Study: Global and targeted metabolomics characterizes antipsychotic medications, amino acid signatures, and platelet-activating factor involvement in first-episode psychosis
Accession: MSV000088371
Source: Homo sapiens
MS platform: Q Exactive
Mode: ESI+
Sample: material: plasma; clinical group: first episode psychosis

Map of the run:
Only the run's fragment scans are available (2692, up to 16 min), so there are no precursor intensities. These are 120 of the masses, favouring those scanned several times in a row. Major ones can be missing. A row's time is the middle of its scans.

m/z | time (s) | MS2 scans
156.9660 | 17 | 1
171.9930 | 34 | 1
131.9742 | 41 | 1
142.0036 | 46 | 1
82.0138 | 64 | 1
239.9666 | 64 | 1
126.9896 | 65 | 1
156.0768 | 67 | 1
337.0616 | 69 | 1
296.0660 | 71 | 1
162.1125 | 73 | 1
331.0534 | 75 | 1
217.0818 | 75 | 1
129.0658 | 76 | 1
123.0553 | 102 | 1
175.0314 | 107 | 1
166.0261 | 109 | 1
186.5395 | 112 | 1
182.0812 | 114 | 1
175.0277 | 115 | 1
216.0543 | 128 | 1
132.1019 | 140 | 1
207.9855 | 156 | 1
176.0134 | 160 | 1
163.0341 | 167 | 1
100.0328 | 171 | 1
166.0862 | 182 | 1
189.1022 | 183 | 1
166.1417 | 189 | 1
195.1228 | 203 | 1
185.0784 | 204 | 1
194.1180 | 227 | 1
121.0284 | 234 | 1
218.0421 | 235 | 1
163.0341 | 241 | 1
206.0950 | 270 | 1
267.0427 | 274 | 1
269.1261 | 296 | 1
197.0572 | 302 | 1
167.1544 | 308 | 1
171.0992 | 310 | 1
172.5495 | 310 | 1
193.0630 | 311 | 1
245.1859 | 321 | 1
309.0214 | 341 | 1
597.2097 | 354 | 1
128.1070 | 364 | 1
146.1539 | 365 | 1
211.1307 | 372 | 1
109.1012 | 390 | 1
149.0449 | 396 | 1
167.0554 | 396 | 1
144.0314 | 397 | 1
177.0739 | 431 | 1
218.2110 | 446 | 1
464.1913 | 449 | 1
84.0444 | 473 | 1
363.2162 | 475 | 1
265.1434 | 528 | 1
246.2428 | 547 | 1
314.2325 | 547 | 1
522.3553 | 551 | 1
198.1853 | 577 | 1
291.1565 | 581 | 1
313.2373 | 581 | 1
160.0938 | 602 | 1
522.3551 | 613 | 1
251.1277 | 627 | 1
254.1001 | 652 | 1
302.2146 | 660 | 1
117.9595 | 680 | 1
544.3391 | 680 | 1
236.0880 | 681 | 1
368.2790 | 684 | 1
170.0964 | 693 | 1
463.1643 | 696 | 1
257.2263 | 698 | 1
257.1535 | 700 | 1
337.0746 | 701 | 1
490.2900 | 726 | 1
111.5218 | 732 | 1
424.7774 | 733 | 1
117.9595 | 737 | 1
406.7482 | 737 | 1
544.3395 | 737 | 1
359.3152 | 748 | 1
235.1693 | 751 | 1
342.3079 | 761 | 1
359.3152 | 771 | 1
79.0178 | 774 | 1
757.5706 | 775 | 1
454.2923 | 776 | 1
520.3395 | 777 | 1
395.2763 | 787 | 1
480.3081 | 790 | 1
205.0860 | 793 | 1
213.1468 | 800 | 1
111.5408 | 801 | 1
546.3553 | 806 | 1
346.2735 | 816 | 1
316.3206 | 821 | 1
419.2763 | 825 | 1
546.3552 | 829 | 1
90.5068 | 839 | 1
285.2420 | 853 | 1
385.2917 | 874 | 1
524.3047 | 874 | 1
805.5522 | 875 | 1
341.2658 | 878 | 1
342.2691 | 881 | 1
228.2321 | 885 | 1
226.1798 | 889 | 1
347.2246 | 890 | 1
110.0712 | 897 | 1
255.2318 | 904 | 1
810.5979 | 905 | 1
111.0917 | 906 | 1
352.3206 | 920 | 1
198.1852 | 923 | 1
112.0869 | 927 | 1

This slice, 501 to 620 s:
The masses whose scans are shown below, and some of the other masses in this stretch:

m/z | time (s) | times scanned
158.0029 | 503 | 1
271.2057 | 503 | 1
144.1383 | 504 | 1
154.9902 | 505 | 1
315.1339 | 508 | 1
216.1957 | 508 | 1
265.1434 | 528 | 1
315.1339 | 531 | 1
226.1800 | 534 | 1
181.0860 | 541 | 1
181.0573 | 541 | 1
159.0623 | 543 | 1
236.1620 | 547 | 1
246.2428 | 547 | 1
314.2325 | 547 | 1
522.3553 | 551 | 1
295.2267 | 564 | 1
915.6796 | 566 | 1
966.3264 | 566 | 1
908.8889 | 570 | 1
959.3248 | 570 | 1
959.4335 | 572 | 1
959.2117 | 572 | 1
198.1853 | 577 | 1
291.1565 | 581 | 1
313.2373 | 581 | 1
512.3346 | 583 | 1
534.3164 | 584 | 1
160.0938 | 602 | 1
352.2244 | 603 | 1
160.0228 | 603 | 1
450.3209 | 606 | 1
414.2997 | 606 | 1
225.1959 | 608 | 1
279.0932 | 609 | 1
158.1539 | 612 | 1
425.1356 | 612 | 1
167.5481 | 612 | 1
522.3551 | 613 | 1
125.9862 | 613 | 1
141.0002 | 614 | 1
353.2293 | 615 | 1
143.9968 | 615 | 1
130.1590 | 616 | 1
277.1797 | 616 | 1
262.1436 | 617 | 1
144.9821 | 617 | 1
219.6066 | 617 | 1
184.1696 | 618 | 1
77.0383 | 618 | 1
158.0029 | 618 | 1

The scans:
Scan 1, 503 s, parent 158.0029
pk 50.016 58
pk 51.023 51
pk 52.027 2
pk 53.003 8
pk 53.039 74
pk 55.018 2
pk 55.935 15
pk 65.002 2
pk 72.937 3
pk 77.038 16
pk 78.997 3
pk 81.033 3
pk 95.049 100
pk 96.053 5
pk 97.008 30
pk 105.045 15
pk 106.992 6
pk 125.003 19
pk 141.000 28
Ion formula probably C7H5NNaS+. Another ion of the same compound would help confirm this. Much of the strong signal is not assigned to this ion.

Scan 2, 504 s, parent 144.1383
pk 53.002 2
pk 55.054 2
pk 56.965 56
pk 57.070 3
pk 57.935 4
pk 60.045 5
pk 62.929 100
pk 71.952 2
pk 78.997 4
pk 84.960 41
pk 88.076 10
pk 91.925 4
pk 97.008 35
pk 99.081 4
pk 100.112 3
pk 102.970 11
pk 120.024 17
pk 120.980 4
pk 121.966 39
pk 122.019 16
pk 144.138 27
Ion C8H18NO+, likely [M+H]+ of C8H17NO; structure open. Much of the strong signal is not assigned to this ion.

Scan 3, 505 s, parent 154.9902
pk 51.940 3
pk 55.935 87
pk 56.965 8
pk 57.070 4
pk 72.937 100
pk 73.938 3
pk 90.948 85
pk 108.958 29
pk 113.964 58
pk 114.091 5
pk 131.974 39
Likely inorganic or metal-containing ion. Confidence 0.80.

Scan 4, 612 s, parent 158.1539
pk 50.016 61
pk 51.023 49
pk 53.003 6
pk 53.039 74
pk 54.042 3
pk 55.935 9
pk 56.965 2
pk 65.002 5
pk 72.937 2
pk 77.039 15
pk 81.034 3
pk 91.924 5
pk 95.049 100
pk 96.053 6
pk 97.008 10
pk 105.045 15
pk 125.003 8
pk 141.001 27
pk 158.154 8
Ion formula probably C9H20NO+. The call may need more than this one scan.

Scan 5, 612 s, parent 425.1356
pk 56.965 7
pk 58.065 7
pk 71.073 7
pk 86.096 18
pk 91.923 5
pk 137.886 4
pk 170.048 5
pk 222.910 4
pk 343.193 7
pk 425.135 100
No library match. No formula scored well. Small ions: 86.096 C5H12N+, 58.065 C3H8N+.

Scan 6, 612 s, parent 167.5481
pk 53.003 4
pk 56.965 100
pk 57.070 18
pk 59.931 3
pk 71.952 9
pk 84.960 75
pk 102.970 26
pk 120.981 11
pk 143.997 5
Likely inorganic or metal-containing ion. Confidence 0.80.

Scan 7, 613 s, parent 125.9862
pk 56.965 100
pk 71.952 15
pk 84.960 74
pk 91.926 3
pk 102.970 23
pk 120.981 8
Likely inorganic or metal-containing ion. Confidence 0.80.

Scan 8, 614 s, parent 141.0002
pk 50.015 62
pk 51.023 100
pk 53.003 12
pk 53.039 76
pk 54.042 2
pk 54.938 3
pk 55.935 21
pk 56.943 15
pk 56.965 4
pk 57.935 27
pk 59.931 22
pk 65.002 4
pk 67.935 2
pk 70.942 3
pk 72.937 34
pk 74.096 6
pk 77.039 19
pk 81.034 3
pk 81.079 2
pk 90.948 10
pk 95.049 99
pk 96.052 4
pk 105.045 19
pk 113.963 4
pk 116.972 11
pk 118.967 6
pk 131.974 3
[M+H-H2O]+ of C6H6O3S, probably Benzenesulfonic acid, O=S(=O)(O)c1ccccc1. Confidence 0.78. Likely class: Benzene and substituted derivatives.
Possible structures for C6H6O3S [M+H-H2O]+ (probability):
- Benzenesulfonic acid, O=S(=O)(O)c1ccccc1 (0.78)
- something else (0.22)
Peak assignments:
- 77.039 = C6H5+ phenyl
- 53.039 = C4H5+ (C2O2S lost)
- 53.003 = C3HO+ (C3H4OS lost)
- 51.023 = C4H3+ (C2H2O2S lost)
- 50.015 = C4H2+•

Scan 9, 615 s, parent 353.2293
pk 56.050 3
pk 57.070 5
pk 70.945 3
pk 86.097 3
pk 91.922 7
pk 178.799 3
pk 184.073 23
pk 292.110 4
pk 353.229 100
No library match. No formula scored well. Small ions: 86.097 C5H12N+, 57.070 C4H9+, 56.050 C3H6N+.

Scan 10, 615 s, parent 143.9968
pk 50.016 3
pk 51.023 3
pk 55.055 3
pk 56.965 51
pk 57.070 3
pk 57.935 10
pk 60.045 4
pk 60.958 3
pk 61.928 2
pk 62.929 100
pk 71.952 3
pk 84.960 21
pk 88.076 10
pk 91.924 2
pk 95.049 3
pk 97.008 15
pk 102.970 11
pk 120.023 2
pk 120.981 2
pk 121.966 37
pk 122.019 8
Likely inorganic or metal-containing ion. Confidence 0.80.

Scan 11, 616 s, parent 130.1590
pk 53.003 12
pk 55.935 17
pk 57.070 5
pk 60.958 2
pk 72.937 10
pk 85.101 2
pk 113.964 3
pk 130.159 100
Ion formula probably C8H20N+.

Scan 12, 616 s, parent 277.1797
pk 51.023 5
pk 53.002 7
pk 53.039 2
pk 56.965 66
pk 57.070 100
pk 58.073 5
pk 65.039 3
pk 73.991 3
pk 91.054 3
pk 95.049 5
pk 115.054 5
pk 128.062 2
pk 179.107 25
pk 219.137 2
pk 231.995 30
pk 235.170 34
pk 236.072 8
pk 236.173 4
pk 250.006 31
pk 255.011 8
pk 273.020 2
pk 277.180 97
Ion C17H25O3+, likely [M+H]+ of C17H24O3; structure open. Confidence 0.84.
Possible structures for C17H24O3 [M+H]+ (probability):
- (2,6-ditert-butyl-4-formylphenyl) acetate, CC(=O)Oc1c(C(C)(C)C)cc(C=O)cc1C(C)(C)C (0.22)
- 1-(3,5-ditert-butyl-4-hydroxyphenyl)propane-1,2-dione, CC(=O)C(=O)c1cc(C(C)(C)C)c(O)c(C(C)(C)C)c1 (0.07)
- 6,8-ditert-butyl-2-hydroxy-2,3-dihydrochromen-4-one, CC(C)(C)c1cc2c(c(C(C)(C)C)c1)OC(O)CC2=O (0.03)
- (2,4-ditert-butyl-6-formylphenyl) acetate, CC(=O)Oc1c(C=O)cc(C(C)(C)C)cc1C(C)(C)C (0.03)
- something else (0.65)
Peak assignments:
- 277.180 = C17H25O3+ (precursor)
- 235.170 = C15H23O2+ (C2H2O lost)
- 179.107 = C11H15O2+ (C6H10O lost)
- 115.054 = C9H7+ (C8H18O3 lost)
- 95.049 = C6H7O+ (C11H18O2 lost)
- 57.070 = C4H9+
- 53.002 = C3HO+
- 51.023 = C4H3+

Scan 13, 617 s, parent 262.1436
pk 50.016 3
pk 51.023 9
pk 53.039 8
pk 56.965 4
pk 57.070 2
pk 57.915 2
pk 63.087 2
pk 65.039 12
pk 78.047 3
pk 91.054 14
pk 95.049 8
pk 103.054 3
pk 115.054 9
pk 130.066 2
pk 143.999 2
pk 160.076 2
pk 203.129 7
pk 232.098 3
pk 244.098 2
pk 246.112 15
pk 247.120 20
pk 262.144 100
Ion C15H20NO3+, likely [M+H]+ of C15H19NO3; structure open. Confidence 0.84.
Peak assignments:
- 262.144 = C15H20NO3+ (precursor)
- 247.120 = C14H17NO3+•
- 246.112 = C14H16NO3+ (CH4 lost)
- 232.098 = C13H14NO3+ (C2H6 lost)
- 160.076 = C10H10NO+ (C5H10O2 lost)
- 115.054 = C9H7+ (C6H13NO3 lost)
- 103.054 = C8H7+ (C7H13NO3 lost)
- 95.049 = C6H7O+ (C9H13NO2 lost)
- 91.054 = C7H7+ (C8H13NO3 lost)
- 78.047 = C6H6+•
- 65.039 = C5H5+ (C10H15NO3 lost)
- 57.070 = C4H9+
- 53.039 = C4H5+
- 51.023 = C4H3+
- 50.016 = C4H2+•

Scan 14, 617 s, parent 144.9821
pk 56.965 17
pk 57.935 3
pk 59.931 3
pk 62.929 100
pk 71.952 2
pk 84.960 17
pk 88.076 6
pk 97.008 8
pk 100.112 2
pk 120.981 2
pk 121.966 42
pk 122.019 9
Likely inorganic or metal-containing ion. Confidence 0.80.

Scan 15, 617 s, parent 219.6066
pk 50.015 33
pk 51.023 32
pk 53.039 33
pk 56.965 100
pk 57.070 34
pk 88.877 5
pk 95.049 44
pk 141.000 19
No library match. No formula scored well.

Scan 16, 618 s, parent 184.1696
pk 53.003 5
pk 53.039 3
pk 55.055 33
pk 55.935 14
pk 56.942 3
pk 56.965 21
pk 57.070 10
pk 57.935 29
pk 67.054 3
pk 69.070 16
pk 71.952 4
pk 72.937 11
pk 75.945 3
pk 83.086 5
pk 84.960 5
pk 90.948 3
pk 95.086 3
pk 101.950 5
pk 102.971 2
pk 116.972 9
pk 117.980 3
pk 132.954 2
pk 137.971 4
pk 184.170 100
Ion formula probably C11H22NO+.

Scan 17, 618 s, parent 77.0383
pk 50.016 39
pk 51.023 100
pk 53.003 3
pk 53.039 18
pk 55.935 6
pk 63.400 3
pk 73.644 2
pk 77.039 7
Ion formula probably C6H5+. May be an in-source fragment. Confidence 0.67.
Peak assignments:
- 77.039 = C6H5+ (precursor)
- 51.023 = C4H3+ (C2H2 lost)
- 50.016 = C4H2+•

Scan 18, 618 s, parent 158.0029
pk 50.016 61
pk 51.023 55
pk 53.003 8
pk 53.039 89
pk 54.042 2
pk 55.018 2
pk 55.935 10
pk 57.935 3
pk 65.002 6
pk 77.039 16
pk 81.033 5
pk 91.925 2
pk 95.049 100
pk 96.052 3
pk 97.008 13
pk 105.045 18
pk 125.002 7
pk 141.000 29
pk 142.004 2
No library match. No formula scored well.

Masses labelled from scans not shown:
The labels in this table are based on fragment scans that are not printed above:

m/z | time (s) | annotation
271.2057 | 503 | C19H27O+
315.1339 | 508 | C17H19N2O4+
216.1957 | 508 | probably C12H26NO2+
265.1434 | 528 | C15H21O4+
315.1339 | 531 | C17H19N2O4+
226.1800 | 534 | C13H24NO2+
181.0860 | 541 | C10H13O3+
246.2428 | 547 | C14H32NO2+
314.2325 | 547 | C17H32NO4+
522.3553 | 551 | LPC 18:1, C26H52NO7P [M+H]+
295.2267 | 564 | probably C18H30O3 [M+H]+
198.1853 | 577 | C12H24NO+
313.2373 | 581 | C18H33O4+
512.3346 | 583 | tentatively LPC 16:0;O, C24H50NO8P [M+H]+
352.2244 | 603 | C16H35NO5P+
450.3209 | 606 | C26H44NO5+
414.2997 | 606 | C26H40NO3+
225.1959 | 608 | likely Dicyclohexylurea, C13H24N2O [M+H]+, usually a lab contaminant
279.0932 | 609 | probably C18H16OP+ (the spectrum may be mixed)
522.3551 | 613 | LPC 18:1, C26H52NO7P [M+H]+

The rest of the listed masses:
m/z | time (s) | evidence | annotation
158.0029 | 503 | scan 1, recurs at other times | tentatively C7H5NNaS+ (the spectrum may be mixed) (perhaps background, or a peak's tail)
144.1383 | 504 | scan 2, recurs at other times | probably C8H17NO [M+H]+ (the spectrum may be mixed) (perhaps background, or a peak's tail)
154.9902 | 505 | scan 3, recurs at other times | probably an inorganic or metal-containing ion (perhaps background, or a peak's tail)
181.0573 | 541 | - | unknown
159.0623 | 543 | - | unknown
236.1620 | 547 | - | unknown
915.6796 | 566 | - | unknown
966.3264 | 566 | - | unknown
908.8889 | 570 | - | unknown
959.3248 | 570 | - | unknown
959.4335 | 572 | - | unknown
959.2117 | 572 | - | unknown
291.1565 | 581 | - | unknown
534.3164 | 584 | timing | probably [M+Na]+ of the molecule that gives 512.3346 (tentatively LPC 16:0;O)
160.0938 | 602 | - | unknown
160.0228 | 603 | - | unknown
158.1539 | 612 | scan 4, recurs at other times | tentatively C9H20NO+ (perhaps background, or a peak's tail)
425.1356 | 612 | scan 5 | unknown
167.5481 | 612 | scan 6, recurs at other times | probably an inorganic or metal-containing ion (perhaps background, or a peak's tail)
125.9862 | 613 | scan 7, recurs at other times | probably an inorganic or metal-containing ion (perhaps background, or a peak's tail)
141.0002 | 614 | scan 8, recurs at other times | likely Benzenesulfonic acid, C6H6O3S [M+H-H2O]+, usually a lab contaminant (perhaps background, or a peak's tail)
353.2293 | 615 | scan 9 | unknown
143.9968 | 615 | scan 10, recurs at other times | probably an inorganic or metal-containing ion (perhaps background, or a peak's tail)
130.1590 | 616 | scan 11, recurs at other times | tentatively C8H20N+ (perhaps background, or a peak's tail)
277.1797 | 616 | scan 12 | probably C17H24O3 [M+H]+
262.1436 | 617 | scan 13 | probably C15H19NO3 [M+H]+
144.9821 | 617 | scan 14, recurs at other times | probably an inorganic or metal-containing ion (perhaps background, or a peak's tail)
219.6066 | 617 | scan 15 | unknown
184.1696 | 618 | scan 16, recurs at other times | tentatively C11H22NO+ (perhaps background, or a peak's tail)
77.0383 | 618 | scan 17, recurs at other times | tentatively C6H5+ (perhaps background, or a peak's tail)
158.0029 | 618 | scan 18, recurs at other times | unknown (perhaps background, or a peak's tail)

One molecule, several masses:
- At 583 s, 2 masses probably come from one molecule, tentatively LPC 16:0;O (C24H50NO8P): 512.3346 [M+H]+ and 534.3164 [M+Na]+.